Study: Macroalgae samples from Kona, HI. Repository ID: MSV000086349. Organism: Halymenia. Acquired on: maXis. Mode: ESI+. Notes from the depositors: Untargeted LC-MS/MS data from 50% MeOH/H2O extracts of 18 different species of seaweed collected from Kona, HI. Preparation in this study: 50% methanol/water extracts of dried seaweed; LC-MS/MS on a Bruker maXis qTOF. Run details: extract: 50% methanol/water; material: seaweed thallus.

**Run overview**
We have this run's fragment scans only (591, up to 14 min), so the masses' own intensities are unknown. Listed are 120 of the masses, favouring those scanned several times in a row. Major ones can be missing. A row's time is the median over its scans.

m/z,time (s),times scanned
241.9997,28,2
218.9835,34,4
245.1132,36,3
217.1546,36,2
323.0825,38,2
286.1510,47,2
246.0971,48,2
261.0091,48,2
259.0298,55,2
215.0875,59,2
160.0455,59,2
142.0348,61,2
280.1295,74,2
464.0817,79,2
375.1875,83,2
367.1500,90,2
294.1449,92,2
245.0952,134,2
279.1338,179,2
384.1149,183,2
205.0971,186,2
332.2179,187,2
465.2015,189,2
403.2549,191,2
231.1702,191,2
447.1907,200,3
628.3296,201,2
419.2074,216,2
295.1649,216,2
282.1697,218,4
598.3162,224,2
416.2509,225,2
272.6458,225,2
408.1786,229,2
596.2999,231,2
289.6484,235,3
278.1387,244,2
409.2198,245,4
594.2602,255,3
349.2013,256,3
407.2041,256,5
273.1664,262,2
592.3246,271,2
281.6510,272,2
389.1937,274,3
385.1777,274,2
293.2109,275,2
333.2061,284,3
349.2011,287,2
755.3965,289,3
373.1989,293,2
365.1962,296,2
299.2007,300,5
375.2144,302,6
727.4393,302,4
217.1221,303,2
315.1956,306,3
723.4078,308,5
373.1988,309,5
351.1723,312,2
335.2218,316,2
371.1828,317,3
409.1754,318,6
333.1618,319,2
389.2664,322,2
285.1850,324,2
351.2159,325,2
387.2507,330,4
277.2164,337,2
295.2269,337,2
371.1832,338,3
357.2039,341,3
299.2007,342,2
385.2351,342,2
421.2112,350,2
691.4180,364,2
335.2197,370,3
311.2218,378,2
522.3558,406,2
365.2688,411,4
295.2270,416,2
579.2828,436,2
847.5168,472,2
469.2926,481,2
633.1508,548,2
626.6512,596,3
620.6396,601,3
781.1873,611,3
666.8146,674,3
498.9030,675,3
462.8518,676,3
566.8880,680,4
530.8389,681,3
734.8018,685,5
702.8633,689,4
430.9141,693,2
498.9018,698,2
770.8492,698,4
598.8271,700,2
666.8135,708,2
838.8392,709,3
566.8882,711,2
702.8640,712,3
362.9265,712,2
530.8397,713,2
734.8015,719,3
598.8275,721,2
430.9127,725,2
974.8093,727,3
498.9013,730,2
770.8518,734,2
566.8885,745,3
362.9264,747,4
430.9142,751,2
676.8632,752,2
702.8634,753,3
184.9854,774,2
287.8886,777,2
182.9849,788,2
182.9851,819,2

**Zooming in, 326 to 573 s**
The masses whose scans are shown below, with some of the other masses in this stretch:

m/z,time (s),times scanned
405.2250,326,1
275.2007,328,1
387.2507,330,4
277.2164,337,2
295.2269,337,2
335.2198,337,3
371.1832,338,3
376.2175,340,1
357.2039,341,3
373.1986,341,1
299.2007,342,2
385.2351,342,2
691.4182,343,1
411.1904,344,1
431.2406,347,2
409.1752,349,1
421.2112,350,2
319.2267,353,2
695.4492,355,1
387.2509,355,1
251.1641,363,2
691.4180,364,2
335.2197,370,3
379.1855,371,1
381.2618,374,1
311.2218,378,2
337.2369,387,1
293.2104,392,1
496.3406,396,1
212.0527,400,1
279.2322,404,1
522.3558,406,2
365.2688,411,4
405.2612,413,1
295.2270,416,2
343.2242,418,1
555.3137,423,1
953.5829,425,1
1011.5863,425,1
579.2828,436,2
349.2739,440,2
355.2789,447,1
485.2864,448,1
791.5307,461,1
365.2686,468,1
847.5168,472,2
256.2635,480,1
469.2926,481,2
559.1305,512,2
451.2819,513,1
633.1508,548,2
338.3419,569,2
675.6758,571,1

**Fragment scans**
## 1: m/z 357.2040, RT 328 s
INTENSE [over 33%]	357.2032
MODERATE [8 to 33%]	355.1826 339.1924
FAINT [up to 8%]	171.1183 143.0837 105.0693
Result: Composition C20H30NaO4+; not identified further. Estimated probability 0.96.
Annotated peaks: 105.0693 = C8H9+ | 339.1924 = C20H28NaO3+ | 357.2032 = C20H30NaO4+ precursor

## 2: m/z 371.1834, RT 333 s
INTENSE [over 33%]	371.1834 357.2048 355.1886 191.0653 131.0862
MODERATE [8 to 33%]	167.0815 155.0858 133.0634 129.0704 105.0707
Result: Best ion formula, uncertain: C20H28NaO5+. Estimated probability 0.79.
Annotated peaks: 105.0707 = C8H9+ | 129.0704 = C10H9+ | 131.0862 = C10H11+ | 133.0634 = C7H10NaO+ | 155.0858 = C12H11+ | 371.1834 = C20H28NaO5+ precursor

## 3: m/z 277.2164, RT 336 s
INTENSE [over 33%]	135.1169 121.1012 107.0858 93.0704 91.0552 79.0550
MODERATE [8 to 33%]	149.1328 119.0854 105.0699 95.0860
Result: Composition C18H29O2+; not identified further. Estimated probability 1.00.
Annotated peaks: 79.0550 = C6H7+ | 91.0552 = C7H7+ | 93.0704 = C7H9+ | 95.0860 = C7H11+ | 105.0699 = C8H9+ | 107.0858 = C8H11+ | 119.0854 = C9H11+ | 121.1012 = C9H13+ | 135.1169 = C10H15+ | 149.1328 = C11H17+

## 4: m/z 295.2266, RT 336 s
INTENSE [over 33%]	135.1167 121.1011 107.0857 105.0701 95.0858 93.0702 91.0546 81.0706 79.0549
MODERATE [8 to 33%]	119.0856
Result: Ion C18H31O3+, likely [M+H]+ of C18H30O3; structure open. Estimated probability 0.89.
Annotated peaks: 79.0549 = C6H7+ | 81.0706 = C6H9+ | 91.0546 = C7H7+ | 93.0702 = C7H9+ | 95.0858 = C7H11+ | 105.0701 = C8H9+ | 107.0857 = C8H11+ | 119.0856 = C9H11+ | 121.1011 = C9H13+ | 135.1167 = C10H15+

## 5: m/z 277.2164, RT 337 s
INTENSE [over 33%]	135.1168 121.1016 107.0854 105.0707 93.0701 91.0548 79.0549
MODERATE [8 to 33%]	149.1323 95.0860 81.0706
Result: Elutes with scan 4, and the two masses fit one molecule, C18H30O3, as [M+H]+ there and [M+H-H2O]+ here. The ion is then C18H29O2+.
Annotated peaks: 79.0549 = C6H7+ | 81.0706 = C6H9+ | 91.0548 = C7H7+ | 93.0701 = C7H9+ | 95.0860 = C7H11+ | 105.0707 = C8H9+ | 107.0854 = C8H11+ | 121.1016 = C9H13+ | 135.1168 = C10H15+ | 149.1323 = C11H17+

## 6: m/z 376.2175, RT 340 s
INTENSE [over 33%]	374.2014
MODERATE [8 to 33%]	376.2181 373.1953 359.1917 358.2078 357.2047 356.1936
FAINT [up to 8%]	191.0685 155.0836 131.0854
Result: Composition C20H32NaO5+; not identified further. The selected precursor is its M+1 isotope peak.

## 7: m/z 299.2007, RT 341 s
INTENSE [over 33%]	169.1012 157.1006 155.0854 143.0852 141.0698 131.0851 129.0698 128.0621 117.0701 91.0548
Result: Composition C20H27O2+; not identified further. Estimated probability 1.00.
Annotated peaks: 91.0548 = C7H7+ | 117.0701 = C9H9+ | 128.0621 = C10H8+• | 129.0698 = C10H9+ | 131.0851 = C10H11+ | 141.0698 = C11H9+ | 143.0852 = C11H11+ | 155.0854 = C12H11+ | 157.1006 = C12H13+ | 169.1012 = C13H13+

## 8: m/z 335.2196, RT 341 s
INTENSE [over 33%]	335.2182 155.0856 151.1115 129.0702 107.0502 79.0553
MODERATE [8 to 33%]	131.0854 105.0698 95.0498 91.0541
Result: Low-mass fragments fit 131.0854 C10H11+, 129.0702 C10H9+, 105.0698 C8H9+, 95.0498 C6H7O+, 91.0541 C7H7+.

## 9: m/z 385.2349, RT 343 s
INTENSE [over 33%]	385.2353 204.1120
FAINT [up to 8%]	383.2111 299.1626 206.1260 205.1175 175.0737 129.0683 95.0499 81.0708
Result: Low-mass fragments fit 95.0499 C6H7O+.

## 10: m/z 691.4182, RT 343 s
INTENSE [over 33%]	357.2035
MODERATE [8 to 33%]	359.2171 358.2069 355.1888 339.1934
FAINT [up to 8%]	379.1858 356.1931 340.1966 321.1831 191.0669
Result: Composition C40H60NaO8+; not identified further. Estimated probability 0.97.
Annotated peaks: 339.1934 = C20H28NaO3+ | 357.2035 = C20H30NaO4+

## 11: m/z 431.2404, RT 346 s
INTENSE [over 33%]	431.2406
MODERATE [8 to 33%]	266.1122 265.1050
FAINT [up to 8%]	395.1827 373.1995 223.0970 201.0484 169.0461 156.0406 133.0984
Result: Unassigned.

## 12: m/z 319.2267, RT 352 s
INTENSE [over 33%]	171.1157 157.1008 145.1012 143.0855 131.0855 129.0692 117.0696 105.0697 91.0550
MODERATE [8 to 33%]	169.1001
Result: Composition C20H31O3+; not identified further. Estimated probability 1.00.
Annotated peaks: 91.0550 = C7H7+ | 105.0697 = C8H9+ | 117.0696 = C9H9+ | 129.0692 = C10H9+ | 131.0855 = C10H11+ | 143.0855 = C11H11+ | 145.1012 = C11H13+ | 157.1008 = C12H13+

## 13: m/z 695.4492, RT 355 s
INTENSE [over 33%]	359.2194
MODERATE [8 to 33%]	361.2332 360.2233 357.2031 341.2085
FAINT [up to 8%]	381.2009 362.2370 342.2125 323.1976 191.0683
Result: Best ion formula, uncertain: C40H64NaO8+. This ion alone may not settle the call. Estimated probability 0.54.
Annotated peaks: 191.0683 = C9H12NaO3+ | 341.2085 = C20H30NaO3+ | 357.2031 = C20H30NaO4+ | 359.2194 = C20H32NaO4+ | 361.2332 = C20H34NaO4+

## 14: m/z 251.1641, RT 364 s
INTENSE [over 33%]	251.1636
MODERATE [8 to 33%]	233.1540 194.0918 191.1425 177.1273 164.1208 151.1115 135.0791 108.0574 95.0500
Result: Composition C15H23O3+; not identified further. Estimated probability 1.00.
Annotated peaks: 95.0500 = C6H7O+ | 108.0574 = C7H8O+• | 151.1115 = C10H15O+ | 177.1273 = C12H17O+ | 191.1425 = C13H19O+ | 233.1540 = C15H21O2+ | 251.1636 = C15H23O3+ precursor

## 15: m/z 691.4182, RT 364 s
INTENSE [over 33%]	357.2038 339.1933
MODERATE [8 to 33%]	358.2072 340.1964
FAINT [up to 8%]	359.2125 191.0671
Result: Composition C40H60NaO8+; not identified further. Estimated probability 0.97.
Annotated peaks: 339.1933 = C20H28NaO3+ | 357.2038 = C20H30NaO4+

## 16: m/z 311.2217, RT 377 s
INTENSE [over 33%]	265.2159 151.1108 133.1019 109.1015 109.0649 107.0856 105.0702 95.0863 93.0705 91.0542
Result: Composition C18H31O4+; not identified further. Estimated probability 0.99.
Annotated peaks: 91.0542 = C7H7+ | 93.0705 = C7H9+ | 95.0863 = C7H11+ | 105.0702 = C8H9+ | 107.0856 = C8H11+ | 109.0649 = C7H9O+ | 109.1015 = C8H13+ | 133.1019 = C10H13+ | 151.1108 = C10H15O+ | 265.2159 = C17H29O2+

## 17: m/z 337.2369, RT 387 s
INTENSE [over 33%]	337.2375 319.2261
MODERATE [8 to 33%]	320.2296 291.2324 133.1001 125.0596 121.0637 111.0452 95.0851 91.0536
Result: Ion C20H33O4+, likely [M+H]+ of C20H32O4; structure open. Estimated probability 0.94.
Annotated peaks: 91.0536 = C7H7+ | 95.0851 = C7H11+ | 125.0596 = C7H9O2+ | 291.2324 = C19H31O2+ | 319.2261 = C20H31O3+ | 337.2375 = C20H33O4+ precursor

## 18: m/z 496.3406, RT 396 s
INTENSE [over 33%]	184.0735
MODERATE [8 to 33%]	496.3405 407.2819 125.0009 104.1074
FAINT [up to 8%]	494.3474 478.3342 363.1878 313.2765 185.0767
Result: lysophosphatidylcholine; LPC 16:0; C24H50NO7P; [M+H]+. Branching and the place of the chain on the backbone are not determined.
Annotated peaks: 104.1074 = C5H14NO+ | 184.0735 = C5H15NO4P+ | 496.3405 = C24H51NO7P+ precursor

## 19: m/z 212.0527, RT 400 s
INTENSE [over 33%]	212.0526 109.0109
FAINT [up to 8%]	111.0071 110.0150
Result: Composition C13H10NS+; not identified further. Estimated probability 1.00. Likely class: Benzothiazoles.
Annotated peaks: 109.0109 = C6H5S+ | 212.0526 = C13H10NS+ precursor

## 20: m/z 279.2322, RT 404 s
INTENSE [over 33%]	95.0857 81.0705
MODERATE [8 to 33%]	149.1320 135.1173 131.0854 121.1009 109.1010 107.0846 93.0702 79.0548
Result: Level 3: C18H30O2 | [M+H]+ | FA 18:3 or isomer. Double-bond position and branching are not determined. Class: fatty acid.
Annotated peaks: 79.0548 = C6H7+ | 81.0705 = C6H9+ | 93.0702 = C7H9+ | 95.0857 = C7H11+ | 107.0846 = C8H11+ | 109.1010 = C8H13+ | 121.1009 = C9H13+ | 131.0854 = C10H11+ | 135.1173 = C10H15+ | 149.1320 = C11H17+

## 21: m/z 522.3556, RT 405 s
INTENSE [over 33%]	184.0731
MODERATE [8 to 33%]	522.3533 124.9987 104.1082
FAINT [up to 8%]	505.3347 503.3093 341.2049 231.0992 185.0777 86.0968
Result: Level 3: LPC 18:1 | C26H52NO7P | [M+H]+.
Annotated peaks: 86.0968 = C5H12N+ | 184.0731 = C5H15NO4P+ | 522.3533 = C26H53NO7P+ precursor

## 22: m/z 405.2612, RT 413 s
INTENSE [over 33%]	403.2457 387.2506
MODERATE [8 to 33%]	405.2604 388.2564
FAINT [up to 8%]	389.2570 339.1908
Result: Ion C22H38NaO5+, likely [M+Na]+ of C22H38O5; structure open. Estimated probability 0.77.
Annotated peaks: 387.2506 = C22H36NaO4+ | 405.2604 = C22H38NaO5+ precursor
Chance of each structure for C22H38O5 [M+Na]+: misoprostol, CCCCC(C)(O)CC=CC1C(O)CC(=O)C1CCCCCCC(=O)OC (0.11) | none of these (0.89)

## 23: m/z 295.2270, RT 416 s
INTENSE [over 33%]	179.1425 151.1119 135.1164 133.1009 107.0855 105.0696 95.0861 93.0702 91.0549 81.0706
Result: Ion C18H31O3+, likely [M+H]+ of C18H30O3; structure open. Estimated probability 0.92.
Annotated peaks: 81.0706 = C6H9+ | 91.0549 = C7H7+ | 93.0702 = C7H9+ | 95.0861 = C7H11+ | 105.0696 = C8H9+ | 107.0855 = C8H11+ | 133.1009 = C10H13+ | 135.1164 = C10H15+ | 151.1119 = C10H15O+ | 179.1425 = C12H19O+

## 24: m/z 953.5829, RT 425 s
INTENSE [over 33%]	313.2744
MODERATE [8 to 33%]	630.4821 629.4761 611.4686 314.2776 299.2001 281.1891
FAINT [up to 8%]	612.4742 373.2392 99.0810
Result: Best ion formula, uncertain: C51H85O16+. Estimated probability 0.80.
Annotated peaks: 99.0810 = C6H11O+ | 281.1891 = C20H25O+ | 299.2001 = C20H27O2+ | 313.2744 = C19H37O3+ | 373.2392 = C23H33O4+ | 611.4686 = C39H63O5+ | 629.4761 = C39H65O6+

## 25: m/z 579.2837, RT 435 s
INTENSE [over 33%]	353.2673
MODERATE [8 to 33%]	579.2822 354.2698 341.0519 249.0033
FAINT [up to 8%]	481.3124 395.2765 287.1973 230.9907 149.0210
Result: Likely the lipid SQMG 16:0 (C25H48O11S, [M+Na]+). Estimated probability 0.74.
Annotated peaks: 341.0519 = C9H18NaO10S+ | 395.2765 = C21H40NaO5+ | 481.3124 = C25H46NaO7+ | 579.2822 = C25H48NaO11S+ precursor

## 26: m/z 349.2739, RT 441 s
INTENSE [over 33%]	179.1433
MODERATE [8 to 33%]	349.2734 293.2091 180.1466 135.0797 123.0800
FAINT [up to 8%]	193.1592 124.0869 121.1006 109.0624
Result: Ion C22H37O3+, likely [M+H]+ of C22H36O3; structure open. Estimated probability 0.95.
Annotated peaks: 121.1006 = C9H13+ | 123.0800 = C8H11O+ | 135.0797 = C9H11O+ | 179.1433 = C12H19O+ | 349.2734 = C22H37O3+ precursor
Chance of each structure for C22H36O3 [M+H]+: 12,15-Epoxy-13,14-dimethyleicosa-10,12,14-trienoic acid, CCCCCc1oc(C=CCCCCCCCCC(=O)O)c(C)c1C (0.50) | 10-(4-octylfuran-3-yl)dec-8-enoic acid, CCCCCCCCc1cocc1CC=CCCCCCCC(=O)O (0.04) | none of these (0.46)

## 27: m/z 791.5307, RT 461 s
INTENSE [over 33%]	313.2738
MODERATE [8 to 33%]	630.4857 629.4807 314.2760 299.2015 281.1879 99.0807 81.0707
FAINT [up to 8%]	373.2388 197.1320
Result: Low-mass fragments fit 99.0807 C6H11O+, 81.0707 C6H9+.

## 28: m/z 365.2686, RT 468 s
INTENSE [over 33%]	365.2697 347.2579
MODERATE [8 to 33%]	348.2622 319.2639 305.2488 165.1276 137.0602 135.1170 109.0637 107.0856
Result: Composition C22H37O4+; not identified further. Estimated probability 0.98.
Annotated peaks: 107.0856 = C8H11+ | 135.1170 = C10H15+ | 137.0602 = C8H9O2+ | 165.1276 = C11H17O+ | 305.2488 = C20H33O2+ | 319.2639 = C21H35O2+ | 347.2579 = C22H35O3+ | 365.2697 = C22H37O4+ precursor

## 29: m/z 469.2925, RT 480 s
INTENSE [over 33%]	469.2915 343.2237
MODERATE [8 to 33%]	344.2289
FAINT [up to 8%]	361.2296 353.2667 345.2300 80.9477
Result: Best ion formula, uncertain: C27H42NaO5+. Estimated probability 0.66.
Annotated peaks: 343.2237 = C20H32NaO3+ | 353.2667 = C19H38NaO4+ | 469.2915 = C27H42NaO5+ precursor
Chance of each structure for C27H42O5 [M+Na]+: CC(C)CCCC(C)C1CCC2C(=CC(=O)OC3(C)CCC(O)CC3=O)C(=O)CCC21C (0.10) | trihydroxy-24-oxocalciol, C=C1C(=CC=C2CCCC3(C)C2CCC3C(C)CC(O)C(=O)C(C)(C)O)CC(O)CC1O (0.04) | none of these (0.86)

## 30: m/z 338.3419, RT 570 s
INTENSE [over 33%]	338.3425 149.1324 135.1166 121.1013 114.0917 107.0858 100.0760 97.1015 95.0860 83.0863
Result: Composition C22H44NO+; not identified further. Estimated probability 1.00. Likely class: Fatty Acyls.
Annotated peaks: 83.0863 = C6H11+ | 95.0860 = C7H11+ | 97.1015 = C7H13+ | 100.0760 = C5H10NO+ | 107.0858 = C8H11+ | 114.0917 = C6H12NO+ | 121.1013 = C9H13+ | 135.1166 = C10H15+ | 149.1324 = C11H17+ | 338.3425 = C22H44NO+ precursor

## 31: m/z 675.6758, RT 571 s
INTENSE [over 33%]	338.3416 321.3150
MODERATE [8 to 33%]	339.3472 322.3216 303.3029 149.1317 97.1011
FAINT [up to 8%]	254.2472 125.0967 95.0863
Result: Composition C44H87N2O2+; not identified further. Estimated probability 0.99. Likely class: Fatty Acyls.
Annotated peaks: 95.0863 = C7H11+ | 97.1011 = C7H13+ | 125.0967 = C8H13O+ | 149.1317 = C11H17+ | 254.2472 = C16H32NO+ | 321.3150 = C22H41O+ | 338.3416 = C22H44NO+

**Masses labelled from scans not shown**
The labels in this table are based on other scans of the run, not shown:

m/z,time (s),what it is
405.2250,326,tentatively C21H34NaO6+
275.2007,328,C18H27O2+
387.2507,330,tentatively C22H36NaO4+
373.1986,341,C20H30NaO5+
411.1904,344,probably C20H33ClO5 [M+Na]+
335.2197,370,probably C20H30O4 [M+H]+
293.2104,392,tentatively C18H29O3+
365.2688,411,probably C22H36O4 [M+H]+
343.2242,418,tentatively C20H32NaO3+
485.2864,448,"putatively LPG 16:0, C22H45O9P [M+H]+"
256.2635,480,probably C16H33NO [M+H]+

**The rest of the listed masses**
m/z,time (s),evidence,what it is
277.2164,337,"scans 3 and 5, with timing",probably [M+H-H2O]+ of the molecule that gives 295.2269 (C18H30O3)
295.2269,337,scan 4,probably C18H30O3 [M+H]+
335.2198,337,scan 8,not assigned
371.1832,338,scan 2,tentatively C20H28NaO5+
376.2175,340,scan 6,perhaps an isotope peak of C20H32NaO5+
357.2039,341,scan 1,C20H30NaO4+
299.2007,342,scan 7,C20H27O2+
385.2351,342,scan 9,not assigned
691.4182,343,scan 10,C40H60NaO8+
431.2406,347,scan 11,not assigned
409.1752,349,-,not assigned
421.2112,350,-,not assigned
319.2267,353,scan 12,C20H31O3+
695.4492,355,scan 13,tentatively C40H64NaO8+
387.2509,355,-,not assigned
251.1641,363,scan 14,C15H23O3+
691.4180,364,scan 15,C40H60NaO8+
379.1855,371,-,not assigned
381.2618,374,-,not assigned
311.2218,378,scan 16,C18H31O4+
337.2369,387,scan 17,probably C20H32O4 [M+H]+
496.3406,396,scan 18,"LPC 16:0, C24H50NO7P [M+H]+"
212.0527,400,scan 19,C13H10NS+
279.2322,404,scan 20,"tentatively FA 18:3 or an isomer, C18H30O2 [M+H]+"
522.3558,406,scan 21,"LPC 18:1, C26H52NO7P [M+H]+"
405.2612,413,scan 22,probably C22H38O5 [M+Na]+
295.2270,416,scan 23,probably C18H30O3 [M+H]+
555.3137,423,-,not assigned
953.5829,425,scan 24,tentatively C51H85O16+
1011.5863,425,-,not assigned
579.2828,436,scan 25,"likely SQMG 16:0, C25H48O11S [M+Na]+"
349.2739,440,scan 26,probably C22H36O3 [M+H]+
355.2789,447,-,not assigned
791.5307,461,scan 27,not assigned
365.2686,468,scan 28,C22H37O4+
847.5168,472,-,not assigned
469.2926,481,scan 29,tentatively C27H42NaO5+
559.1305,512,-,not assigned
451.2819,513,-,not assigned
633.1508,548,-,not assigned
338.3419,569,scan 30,C22H44NO+
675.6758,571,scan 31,C44H87N2O2+

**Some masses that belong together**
- At 337 s, 2 masses probably come from one molecule, C18H30O3: 295.2269 [M+H]+ and 277.2164 [M+H-H2O]+.